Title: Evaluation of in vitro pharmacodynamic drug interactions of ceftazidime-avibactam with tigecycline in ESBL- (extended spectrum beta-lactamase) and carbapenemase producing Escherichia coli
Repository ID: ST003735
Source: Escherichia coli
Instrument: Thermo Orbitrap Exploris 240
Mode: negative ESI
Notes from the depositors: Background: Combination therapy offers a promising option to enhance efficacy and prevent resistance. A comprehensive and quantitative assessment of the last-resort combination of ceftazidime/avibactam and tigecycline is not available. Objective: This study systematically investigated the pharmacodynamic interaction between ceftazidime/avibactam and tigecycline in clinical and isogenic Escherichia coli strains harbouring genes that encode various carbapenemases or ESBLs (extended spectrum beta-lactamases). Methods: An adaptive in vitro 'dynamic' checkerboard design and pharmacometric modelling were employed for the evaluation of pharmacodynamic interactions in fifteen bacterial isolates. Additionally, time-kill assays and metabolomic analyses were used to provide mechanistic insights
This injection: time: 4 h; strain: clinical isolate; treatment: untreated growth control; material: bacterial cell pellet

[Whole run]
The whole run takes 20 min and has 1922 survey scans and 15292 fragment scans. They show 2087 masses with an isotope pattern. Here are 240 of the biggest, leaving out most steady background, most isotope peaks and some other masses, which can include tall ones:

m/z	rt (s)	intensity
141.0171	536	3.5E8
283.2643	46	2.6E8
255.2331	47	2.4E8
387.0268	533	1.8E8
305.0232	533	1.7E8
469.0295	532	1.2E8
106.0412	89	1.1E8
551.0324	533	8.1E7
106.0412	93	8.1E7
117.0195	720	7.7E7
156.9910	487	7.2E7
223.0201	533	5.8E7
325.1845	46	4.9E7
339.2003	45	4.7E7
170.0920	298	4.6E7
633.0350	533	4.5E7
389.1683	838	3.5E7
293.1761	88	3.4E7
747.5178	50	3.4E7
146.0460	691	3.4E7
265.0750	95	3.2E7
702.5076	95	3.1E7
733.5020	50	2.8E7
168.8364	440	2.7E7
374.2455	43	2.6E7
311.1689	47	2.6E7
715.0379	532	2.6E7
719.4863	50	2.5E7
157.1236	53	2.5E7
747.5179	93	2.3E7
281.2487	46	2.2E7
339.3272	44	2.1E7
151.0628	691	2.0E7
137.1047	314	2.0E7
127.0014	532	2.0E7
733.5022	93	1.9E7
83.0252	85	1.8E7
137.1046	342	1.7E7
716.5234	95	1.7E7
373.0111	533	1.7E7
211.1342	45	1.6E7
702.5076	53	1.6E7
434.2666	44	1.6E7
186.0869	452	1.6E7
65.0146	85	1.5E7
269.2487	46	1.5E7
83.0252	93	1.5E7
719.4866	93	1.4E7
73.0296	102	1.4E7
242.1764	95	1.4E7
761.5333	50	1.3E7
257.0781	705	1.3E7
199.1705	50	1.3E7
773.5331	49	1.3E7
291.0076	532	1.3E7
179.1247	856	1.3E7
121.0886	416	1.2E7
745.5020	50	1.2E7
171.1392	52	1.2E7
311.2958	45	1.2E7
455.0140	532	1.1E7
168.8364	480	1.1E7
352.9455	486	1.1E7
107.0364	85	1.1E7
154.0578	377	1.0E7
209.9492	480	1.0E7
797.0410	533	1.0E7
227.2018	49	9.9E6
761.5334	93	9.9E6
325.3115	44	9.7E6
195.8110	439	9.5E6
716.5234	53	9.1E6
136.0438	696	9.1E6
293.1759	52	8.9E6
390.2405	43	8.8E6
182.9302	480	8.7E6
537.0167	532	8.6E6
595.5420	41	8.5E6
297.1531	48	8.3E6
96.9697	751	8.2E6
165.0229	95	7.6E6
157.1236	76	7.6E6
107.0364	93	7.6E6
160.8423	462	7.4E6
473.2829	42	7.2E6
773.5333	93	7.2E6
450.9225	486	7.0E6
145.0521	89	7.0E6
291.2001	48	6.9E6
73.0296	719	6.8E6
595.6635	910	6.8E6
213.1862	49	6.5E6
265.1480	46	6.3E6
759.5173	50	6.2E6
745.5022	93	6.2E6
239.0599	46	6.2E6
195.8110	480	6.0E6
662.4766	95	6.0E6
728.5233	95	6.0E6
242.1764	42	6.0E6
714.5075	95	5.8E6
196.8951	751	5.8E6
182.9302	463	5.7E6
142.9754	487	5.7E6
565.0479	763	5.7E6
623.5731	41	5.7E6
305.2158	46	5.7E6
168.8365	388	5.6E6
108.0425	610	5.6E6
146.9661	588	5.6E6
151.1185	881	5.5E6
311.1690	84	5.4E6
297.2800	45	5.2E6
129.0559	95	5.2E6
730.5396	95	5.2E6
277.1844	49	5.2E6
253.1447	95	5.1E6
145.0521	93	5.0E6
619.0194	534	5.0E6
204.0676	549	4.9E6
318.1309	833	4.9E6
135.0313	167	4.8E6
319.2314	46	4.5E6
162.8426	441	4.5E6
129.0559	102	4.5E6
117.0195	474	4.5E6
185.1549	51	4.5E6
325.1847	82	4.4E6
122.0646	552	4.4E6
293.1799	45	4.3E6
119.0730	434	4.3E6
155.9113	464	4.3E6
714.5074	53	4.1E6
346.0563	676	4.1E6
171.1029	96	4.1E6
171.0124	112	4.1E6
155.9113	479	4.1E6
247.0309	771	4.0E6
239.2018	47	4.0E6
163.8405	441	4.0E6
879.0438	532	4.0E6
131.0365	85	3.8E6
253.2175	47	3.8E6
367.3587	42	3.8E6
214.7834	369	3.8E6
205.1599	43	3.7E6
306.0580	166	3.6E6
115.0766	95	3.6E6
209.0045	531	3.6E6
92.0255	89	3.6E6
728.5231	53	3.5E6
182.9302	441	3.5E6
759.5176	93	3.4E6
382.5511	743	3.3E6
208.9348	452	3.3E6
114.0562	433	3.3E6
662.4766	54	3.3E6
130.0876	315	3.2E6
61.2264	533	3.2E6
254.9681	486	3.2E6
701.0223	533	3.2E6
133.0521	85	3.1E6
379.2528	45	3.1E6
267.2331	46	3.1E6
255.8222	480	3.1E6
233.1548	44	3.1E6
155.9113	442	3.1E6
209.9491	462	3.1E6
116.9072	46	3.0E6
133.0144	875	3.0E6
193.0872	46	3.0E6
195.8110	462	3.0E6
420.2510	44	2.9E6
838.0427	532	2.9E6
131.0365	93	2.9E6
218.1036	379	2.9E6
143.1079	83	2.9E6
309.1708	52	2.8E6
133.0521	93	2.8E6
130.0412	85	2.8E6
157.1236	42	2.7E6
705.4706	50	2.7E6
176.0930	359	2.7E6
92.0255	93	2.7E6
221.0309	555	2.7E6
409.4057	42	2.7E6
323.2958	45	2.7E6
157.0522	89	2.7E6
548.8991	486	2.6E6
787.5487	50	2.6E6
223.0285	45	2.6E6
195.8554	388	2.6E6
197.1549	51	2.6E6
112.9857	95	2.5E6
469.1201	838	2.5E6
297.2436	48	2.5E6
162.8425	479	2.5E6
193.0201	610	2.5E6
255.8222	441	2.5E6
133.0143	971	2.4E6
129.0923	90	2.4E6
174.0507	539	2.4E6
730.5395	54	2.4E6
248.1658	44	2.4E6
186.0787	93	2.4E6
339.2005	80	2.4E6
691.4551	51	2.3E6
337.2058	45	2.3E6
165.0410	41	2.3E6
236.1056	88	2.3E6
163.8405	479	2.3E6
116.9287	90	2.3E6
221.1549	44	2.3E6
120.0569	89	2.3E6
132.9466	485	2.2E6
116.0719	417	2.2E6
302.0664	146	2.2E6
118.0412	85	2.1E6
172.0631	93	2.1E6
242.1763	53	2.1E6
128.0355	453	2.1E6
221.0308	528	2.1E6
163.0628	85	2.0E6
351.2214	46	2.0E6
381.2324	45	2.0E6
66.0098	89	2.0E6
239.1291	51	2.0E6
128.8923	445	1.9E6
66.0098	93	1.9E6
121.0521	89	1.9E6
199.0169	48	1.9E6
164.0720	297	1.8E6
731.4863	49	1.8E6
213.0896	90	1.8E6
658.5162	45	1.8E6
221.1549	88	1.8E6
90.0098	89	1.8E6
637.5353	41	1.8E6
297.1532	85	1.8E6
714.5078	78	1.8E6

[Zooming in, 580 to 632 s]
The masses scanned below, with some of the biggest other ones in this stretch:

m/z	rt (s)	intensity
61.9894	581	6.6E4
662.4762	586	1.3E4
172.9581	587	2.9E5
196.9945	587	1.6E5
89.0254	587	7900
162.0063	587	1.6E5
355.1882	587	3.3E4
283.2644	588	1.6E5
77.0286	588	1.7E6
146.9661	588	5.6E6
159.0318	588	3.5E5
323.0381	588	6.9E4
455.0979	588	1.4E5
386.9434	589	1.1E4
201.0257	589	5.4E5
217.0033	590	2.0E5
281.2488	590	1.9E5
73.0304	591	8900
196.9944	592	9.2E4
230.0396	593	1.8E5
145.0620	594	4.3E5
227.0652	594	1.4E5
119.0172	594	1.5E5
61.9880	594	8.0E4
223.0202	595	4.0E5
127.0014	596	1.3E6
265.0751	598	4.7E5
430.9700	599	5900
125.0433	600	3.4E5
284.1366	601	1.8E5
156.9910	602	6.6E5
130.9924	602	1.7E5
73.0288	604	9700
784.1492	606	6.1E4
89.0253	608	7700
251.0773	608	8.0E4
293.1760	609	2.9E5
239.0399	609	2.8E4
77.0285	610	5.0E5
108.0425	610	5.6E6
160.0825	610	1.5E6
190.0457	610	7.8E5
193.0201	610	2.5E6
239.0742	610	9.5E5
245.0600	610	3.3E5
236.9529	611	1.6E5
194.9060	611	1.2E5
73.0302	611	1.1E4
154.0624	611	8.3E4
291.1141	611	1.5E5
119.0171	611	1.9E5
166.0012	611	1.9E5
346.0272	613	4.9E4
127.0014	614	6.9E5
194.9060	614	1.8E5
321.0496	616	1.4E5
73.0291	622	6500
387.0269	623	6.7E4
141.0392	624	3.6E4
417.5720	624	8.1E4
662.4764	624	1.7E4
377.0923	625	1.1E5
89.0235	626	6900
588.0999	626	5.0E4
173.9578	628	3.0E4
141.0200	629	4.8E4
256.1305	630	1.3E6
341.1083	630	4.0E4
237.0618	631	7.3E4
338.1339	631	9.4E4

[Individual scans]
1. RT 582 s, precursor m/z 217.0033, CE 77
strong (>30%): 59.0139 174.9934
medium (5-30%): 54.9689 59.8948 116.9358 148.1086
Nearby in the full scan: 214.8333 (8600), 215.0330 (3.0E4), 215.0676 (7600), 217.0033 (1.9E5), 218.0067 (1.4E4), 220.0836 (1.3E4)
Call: Losses from the precursor: C2H2O to 174.9934. Candidate ion formulas, none certain: C4H11O6P2- 0.41; C5H5N4O4S- 0.15. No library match.

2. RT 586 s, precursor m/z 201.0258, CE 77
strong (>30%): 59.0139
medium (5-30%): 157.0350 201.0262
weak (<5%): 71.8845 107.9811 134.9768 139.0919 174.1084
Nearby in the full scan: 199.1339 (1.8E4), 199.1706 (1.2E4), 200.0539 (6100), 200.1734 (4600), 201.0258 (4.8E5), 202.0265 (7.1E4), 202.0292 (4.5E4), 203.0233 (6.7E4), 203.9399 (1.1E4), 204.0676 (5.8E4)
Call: Candidate ion formulas, none certain: C5H13O4S2- 0.08. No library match.

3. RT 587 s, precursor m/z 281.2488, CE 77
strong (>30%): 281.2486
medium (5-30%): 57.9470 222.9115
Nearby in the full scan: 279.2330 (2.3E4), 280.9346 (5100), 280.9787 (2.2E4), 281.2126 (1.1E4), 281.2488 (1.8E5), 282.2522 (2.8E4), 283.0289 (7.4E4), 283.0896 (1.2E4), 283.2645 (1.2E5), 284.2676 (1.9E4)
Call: Composition C18H33O2-; not identified further. A better scan would help confirm this.

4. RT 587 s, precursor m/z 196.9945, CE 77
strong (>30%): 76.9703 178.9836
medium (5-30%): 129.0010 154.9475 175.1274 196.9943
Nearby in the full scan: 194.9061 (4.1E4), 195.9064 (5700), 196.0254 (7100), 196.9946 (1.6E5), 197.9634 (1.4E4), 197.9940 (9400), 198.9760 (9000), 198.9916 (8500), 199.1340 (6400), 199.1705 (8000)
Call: Reads as inorganic or metal-containing ion. A better scan would help confirm this. Confidence 0.78.

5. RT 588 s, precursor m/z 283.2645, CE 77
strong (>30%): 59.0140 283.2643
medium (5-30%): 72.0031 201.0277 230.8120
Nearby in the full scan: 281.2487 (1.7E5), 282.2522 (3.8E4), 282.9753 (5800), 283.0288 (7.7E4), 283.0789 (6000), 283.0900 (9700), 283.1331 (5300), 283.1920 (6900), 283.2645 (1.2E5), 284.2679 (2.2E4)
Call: Ion C18H35O2-, likely [M-H]- of C18H36O2; structure open.

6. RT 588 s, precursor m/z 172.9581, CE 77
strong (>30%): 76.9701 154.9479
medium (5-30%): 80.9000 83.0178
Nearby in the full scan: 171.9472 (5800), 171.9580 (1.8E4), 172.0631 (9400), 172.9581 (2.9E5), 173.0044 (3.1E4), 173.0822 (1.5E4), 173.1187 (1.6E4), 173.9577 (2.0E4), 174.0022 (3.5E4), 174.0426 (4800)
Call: Losses from the precursor: H2O to 154.9479. Composition C2H5O5S2-; not identified further. A better scan would help confirm this. Confidence 0.93.

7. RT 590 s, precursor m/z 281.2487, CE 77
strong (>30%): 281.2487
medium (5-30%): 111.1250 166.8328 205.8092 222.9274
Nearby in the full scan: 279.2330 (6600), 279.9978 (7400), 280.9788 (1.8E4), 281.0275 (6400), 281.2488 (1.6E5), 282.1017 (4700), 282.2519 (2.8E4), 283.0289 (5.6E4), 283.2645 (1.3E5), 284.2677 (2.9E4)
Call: Composition C18H33O2-; not identified further.

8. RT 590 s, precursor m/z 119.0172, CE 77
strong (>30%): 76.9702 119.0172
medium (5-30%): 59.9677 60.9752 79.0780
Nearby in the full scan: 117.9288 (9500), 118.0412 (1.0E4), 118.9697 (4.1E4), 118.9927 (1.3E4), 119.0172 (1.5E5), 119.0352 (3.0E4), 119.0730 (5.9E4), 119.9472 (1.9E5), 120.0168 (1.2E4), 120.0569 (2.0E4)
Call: Losses from the precursor: C3H6 to 76.9702. Tentative composition C4H7O2S-. Confidence 0.51. Likely class: Sulfonyls. The spectrum may be mixed.

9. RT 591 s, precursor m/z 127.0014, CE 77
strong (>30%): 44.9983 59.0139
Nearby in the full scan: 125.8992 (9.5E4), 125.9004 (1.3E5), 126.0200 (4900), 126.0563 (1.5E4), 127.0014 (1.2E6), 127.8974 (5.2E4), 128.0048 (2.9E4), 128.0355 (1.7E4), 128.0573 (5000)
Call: Probably not a sample metabolite as such: salt cluster ion, C3H4O4Na-. A better scan would help confirm this. Confidence 0.95.

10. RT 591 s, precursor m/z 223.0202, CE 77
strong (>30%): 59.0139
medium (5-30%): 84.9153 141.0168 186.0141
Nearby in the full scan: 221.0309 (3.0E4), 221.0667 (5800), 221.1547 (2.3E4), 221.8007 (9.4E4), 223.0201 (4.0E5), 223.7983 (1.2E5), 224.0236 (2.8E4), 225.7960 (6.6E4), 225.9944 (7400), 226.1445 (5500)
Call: Probably not a sample metabolite as such: salt cluster ion, C6H9O6Na2-. A better scan would help confirm this. Confidence 0.95.

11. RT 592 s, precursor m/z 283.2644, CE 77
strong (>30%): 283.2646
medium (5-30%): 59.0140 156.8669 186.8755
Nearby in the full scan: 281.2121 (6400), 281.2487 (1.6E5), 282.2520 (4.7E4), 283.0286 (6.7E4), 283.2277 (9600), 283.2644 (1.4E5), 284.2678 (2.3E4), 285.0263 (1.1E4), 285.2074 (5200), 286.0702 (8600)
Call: Ion C18H35O2-, likely [M-H]- of C18H36O2; structure open. Confidence 0.74.
Structure candidates for C18H36O2 [M-H]-, most likely first: Palmityl acetate, CCCCCCCCCCCCCCCCOC(C)=O 0.34; something else 0.66

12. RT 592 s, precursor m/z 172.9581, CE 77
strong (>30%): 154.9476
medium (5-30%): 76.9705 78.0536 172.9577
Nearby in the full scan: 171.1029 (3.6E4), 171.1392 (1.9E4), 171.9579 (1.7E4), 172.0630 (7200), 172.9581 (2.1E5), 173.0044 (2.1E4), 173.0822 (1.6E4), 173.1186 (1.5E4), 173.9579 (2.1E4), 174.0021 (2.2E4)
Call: Losses from the precursor: H2O to 154.9476. Composition C2H5O5S2-; not identified further. A better scan would help confirm this. Confidence 0.93.

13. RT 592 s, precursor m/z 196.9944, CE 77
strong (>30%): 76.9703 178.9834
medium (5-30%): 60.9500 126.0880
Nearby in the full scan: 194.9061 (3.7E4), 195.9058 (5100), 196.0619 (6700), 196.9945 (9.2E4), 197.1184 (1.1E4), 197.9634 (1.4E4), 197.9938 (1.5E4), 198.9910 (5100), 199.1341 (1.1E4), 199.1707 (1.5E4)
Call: Reads as inorganic or metal-containing ion. Confidence 0.65.

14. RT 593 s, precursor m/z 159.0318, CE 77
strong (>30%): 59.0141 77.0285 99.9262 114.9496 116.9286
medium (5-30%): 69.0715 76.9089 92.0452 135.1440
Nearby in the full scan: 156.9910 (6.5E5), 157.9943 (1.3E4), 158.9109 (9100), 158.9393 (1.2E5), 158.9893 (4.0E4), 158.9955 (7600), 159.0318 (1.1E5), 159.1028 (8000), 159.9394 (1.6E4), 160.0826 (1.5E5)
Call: No formula scored well. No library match. The spectrum may be mixed.

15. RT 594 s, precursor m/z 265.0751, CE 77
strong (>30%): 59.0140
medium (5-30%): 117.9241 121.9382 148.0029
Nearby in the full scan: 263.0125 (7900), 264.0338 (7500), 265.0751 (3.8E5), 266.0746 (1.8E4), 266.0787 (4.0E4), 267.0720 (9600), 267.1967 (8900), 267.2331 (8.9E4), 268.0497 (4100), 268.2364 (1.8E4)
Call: Tentative composition C10H17O6S-. A better scan would help confirm this. Confidence 0.81.

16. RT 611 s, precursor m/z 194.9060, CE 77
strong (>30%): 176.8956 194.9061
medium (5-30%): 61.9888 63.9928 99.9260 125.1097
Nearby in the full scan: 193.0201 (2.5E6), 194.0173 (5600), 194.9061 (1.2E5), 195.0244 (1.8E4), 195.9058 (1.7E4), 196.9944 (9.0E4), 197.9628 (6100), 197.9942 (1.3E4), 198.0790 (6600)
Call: Reads as inorganic or metal-containing ion. A better scan would help confirm this. Confidence 0.78.

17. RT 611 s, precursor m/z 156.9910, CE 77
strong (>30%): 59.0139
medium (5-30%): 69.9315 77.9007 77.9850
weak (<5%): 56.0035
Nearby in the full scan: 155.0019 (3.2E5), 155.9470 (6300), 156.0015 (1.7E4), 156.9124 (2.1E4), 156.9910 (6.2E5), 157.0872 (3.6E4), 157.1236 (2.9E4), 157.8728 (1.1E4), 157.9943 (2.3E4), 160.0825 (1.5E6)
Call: Losses from the precursor: H3PO4 to 59.0139. No formula scored well. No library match.

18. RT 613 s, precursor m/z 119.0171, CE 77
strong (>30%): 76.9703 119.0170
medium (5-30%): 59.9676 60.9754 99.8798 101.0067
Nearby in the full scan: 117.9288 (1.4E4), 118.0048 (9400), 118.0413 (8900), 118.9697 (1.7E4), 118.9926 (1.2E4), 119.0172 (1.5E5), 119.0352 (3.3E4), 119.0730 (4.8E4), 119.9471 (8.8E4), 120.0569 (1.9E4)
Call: Losses from the precursor: H2O to 101.0067, C3H6 to 76.9703. Tentative composition C4H7O2S-. Confidence 0.51. Likely class: Sulfonyls.

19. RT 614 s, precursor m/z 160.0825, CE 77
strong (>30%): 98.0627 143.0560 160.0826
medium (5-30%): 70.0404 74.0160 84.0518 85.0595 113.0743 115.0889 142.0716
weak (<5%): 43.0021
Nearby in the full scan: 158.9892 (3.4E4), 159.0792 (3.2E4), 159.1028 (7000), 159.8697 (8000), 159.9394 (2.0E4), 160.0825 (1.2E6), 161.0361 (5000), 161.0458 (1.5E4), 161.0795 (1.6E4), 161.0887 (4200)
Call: Losses from the precursor: NH3 to 143.0560, H2O to 142.0716. No formula scored well. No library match.

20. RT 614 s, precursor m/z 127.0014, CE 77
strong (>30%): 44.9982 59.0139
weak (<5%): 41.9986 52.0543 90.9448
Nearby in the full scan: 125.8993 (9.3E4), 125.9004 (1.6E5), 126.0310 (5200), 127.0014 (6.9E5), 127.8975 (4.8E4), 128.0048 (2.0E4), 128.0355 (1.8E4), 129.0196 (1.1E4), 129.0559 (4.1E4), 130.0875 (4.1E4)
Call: Probably not a sample metabolite as such: salt cluster ion, C3H4O4Na-. Confidence 0.97.

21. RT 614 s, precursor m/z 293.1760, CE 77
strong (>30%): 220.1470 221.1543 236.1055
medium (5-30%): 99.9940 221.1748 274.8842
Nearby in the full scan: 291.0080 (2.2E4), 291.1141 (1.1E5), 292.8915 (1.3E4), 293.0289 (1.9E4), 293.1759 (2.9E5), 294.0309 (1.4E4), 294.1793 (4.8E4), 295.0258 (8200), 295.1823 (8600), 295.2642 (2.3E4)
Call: Candidate ion formulas, none certain: C17H25O4- 0.84. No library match.

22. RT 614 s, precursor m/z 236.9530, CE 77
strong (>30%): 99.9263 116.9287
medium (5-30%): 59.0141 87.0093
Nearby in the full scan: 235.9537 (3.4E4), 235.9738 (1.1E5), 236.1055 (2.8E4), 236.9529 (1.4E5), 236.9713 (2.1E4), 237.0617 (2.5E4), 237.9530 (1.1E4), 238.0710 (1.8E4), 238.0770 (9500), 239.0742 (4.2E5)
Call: Reads as inorganic or metal-containing ion. A better scan would help confirm this. Confidence 0.78.

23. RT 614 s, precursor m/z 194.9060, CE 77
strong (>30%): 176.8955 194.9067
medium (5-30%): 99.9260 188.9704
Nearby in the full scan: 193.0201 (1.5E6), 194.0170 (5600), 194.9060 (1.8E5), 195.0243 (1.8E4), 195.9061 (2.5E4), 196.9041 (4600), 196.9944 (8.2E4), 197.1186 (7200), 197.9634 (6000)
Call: Reads as inorganic or metal-containing ion. A better scan would help confirm this. Confidence 0.78.

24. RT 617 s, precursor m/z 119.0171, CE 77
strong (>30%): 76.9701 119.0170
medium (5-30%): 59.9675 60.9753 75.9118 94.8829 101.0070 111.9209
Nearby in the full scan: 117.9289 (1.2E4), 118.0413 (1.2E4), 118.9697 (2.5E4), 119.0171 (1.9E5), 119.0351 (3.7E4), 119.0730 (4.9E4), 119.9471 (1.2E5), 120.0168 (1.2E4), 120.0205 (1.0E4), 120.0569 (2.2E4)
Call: Tentative composition C4H7O2S-. Confidence 0.51. Likely class: Sulfonyls.

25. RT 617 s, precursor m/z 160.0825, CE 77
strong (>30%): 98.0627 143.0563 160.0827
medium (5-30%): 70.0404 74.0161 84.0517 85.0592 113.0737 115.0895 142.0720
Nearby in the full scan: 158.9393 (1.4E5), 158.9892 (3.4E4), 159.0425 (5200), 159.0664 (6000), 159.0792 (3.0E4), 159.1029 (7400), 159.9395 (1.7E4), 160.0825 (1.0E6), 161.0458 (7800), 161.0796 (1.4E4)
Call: Losses from the precursor: NH3 to 143.0563, H2O to 142.0720. No formula scored well. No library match.

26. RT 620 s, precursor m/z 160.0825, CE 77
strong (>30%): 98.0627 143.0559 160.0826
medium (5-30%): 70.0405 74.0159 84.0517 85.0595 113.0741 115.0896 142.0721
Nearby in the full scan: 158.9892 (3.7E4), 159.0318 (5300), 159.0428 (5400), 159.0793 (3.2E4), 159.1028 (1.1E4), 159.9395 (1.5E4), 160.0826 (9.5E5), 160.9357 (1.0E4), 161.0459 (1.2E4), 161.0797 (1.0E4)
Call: Losses from the precursor: NH3 to 143.0559, H2O to 142.0721. No formula scored well. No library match.

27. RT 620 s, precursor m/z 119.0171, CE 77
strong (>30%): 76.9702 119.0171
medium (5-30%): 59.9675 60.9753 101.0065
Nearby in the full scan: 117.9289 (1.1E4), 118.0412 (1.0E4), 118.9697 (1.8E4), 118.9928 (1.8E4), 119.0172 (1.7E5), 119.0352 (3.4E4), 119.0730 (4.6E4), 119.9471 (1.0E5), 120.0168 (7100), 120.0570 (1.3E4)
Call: Losses from the precursor: H2O to 101.0065, C3H6 to 76.9702. Tentative composition C4H7O2S-. Confidence 0.51. Likely class: Sulfonyls.

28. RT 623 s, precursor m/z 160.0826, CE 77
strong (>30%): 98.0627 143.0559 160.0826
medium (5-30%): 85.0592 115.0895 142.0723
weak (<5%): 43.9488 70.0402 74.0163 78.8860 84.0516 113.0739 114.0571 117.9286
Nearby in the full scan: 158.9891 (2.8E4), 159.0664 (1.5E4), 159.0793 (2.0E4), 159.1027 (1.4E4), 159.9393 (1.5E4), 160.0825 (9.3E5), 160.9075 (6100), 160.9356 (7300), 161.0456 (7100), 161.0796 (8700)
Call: Losses from the precursor: NH3 to 143.0559, H2O to 142.0723. No formula scored well. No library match.

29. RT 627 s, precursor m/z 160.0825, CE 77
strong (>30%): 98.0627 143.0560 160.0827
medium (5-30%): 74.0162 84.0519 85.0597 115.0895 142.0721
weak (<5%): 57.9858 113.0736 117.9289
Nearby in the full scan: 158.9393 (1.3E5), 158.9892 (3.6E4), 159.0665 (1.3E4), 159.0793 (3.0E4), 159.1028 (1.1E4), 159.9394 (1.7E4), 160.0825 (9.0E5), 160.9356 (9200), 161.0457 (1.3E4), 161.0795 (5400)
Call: Losses from the precursor: NH3 to 143.0560, H2O to 142.0721. No formula scored well. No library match.

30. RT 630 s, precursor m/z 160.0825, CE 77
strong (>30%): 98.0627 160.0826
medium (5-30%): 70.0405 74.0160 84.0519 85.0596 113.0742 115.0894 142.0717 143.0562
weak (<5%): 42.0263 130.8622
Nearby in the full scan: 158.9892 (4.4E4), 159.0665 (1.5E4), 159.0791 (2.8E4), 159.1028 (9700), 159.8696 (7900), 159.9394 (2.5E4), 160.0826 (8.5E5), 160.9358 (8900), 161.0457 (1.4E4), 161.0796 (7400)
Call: Losses from the precursor: NH3 to 143.0562, H2O to 142.0717. No formula scored well. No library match.

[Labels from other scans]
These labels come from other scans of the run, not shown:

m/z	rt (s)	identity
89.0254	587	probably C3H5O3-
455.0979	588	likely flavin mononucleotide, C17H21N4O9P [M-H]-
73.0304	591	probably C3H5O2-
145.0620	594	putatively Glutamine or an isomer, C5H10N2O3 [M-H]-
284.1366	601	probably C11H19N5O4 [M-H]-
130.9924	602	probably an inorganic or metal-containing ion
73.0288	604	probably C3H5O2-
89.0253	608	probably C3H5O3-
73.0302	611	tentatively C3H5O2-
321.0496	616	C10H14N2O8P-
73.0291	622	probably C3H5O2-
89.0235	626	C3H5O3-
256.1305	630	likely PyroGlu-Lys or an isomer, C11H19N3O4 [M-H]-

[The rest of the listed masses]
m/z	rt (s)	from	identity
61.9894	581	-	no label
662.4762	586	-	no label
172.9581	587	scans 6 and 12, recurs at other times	probably C2H5O5S2- (perhaps background, or a peak's tail)
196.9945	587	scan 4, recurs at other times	probably an inorganic or metal-containing ion (perhaps background, or a peak's tail)
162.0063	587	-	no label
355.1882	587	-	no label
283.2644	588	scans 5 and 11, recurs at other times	probably C18H36O2 [M-H]- (perhaps background, or a peak's tail)
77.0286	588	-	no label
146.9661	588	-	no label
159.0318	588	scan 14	no label
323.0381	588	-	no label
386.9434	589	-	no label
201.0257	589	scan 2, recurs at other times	no label (perhaps background, or a peak's tail)
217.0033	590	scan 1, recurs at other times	no label (perhaps background, or a peak's tail)
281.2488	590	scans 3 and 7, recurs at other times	probably C18H33O2- (perhaps background, or a peak's tail)
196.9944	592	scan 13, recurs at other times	probably an inorganic or metal-containing ion (perhaps background, or a peak's tail)
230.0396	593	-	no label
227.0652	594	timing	probably [M-H+CH3COONa]- of the molecule that gives 145.0620 (putatively Glutamine or an isomer)
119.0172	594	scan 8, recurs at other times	tentatively C4H7O2S- (the spectrum may be mixed) (perhaps background, or a peak's tail)
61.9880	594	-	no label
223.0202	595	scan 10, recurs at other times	probably a salt cluster ion (perhaps background, or a peak's tail)
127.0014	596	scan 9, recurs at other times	probably a salt cluster ion (perhaps background, or a peak's tail)
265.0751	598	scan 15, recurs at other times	tentatively C10H17O6S- (perhaps background, or a peak's tail)
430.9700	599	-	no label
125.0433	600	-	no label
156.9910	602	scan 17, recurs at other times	no label (perhaps background, or a peak's tail)
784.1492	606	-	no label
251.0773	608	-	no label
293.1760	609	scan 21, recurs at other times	no label (perhaps background, or a peak's tail)
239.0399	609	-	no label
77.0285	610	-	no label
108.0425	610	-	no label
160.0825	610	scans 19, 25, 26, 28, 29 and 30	no label
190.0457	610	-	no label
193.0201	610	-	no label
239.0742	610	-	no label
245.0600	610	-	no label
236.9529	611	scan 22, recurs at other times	probably an inorganic or metal-containing ion (perhaps background, or a peak's tail)
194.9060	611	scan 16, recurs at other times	probably an inorganic or metal-containing ion (perhaps background, or a peak's tail)
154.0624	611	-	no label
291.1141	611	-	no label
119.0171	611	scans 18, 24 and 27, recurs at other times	tentatively C4H7O2S- (perhaps background, or a peak's tail)
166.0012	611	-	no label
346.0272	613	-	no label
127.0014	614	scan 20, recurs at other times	probably a salt cluster ion (perhaps background, or a peak's tail)
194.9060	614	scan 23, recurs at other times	probably an inorganic or metal-containing ion (perhaps background, or a peak's tail)
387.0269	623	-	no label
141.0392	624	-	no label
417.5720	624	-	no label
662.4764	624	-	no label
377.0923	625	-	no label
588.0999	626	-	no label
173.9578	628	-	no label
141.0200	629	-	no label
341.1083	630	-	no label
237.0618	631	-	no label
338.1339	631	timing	probably [M-H+CH3COONa]- of the molecule that gives 256.1305 (likely PyroGlu-Lys or an isomer)

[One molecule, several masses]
- At 594 s, 2 masses probably come from one molecule, putatively Glutamine or an isomer (C5H10N2O3): 145.0620 [M-H]- and 227.0652 [M-H+CH3COONa]-.
- At 630 s, 2 masses probably come from one molecule, likely PyroGlu-Lys or an isomer (C11H19N3O4): 256.1305 [M-H]- and 338.1339 [M-H+CH3COONa]-.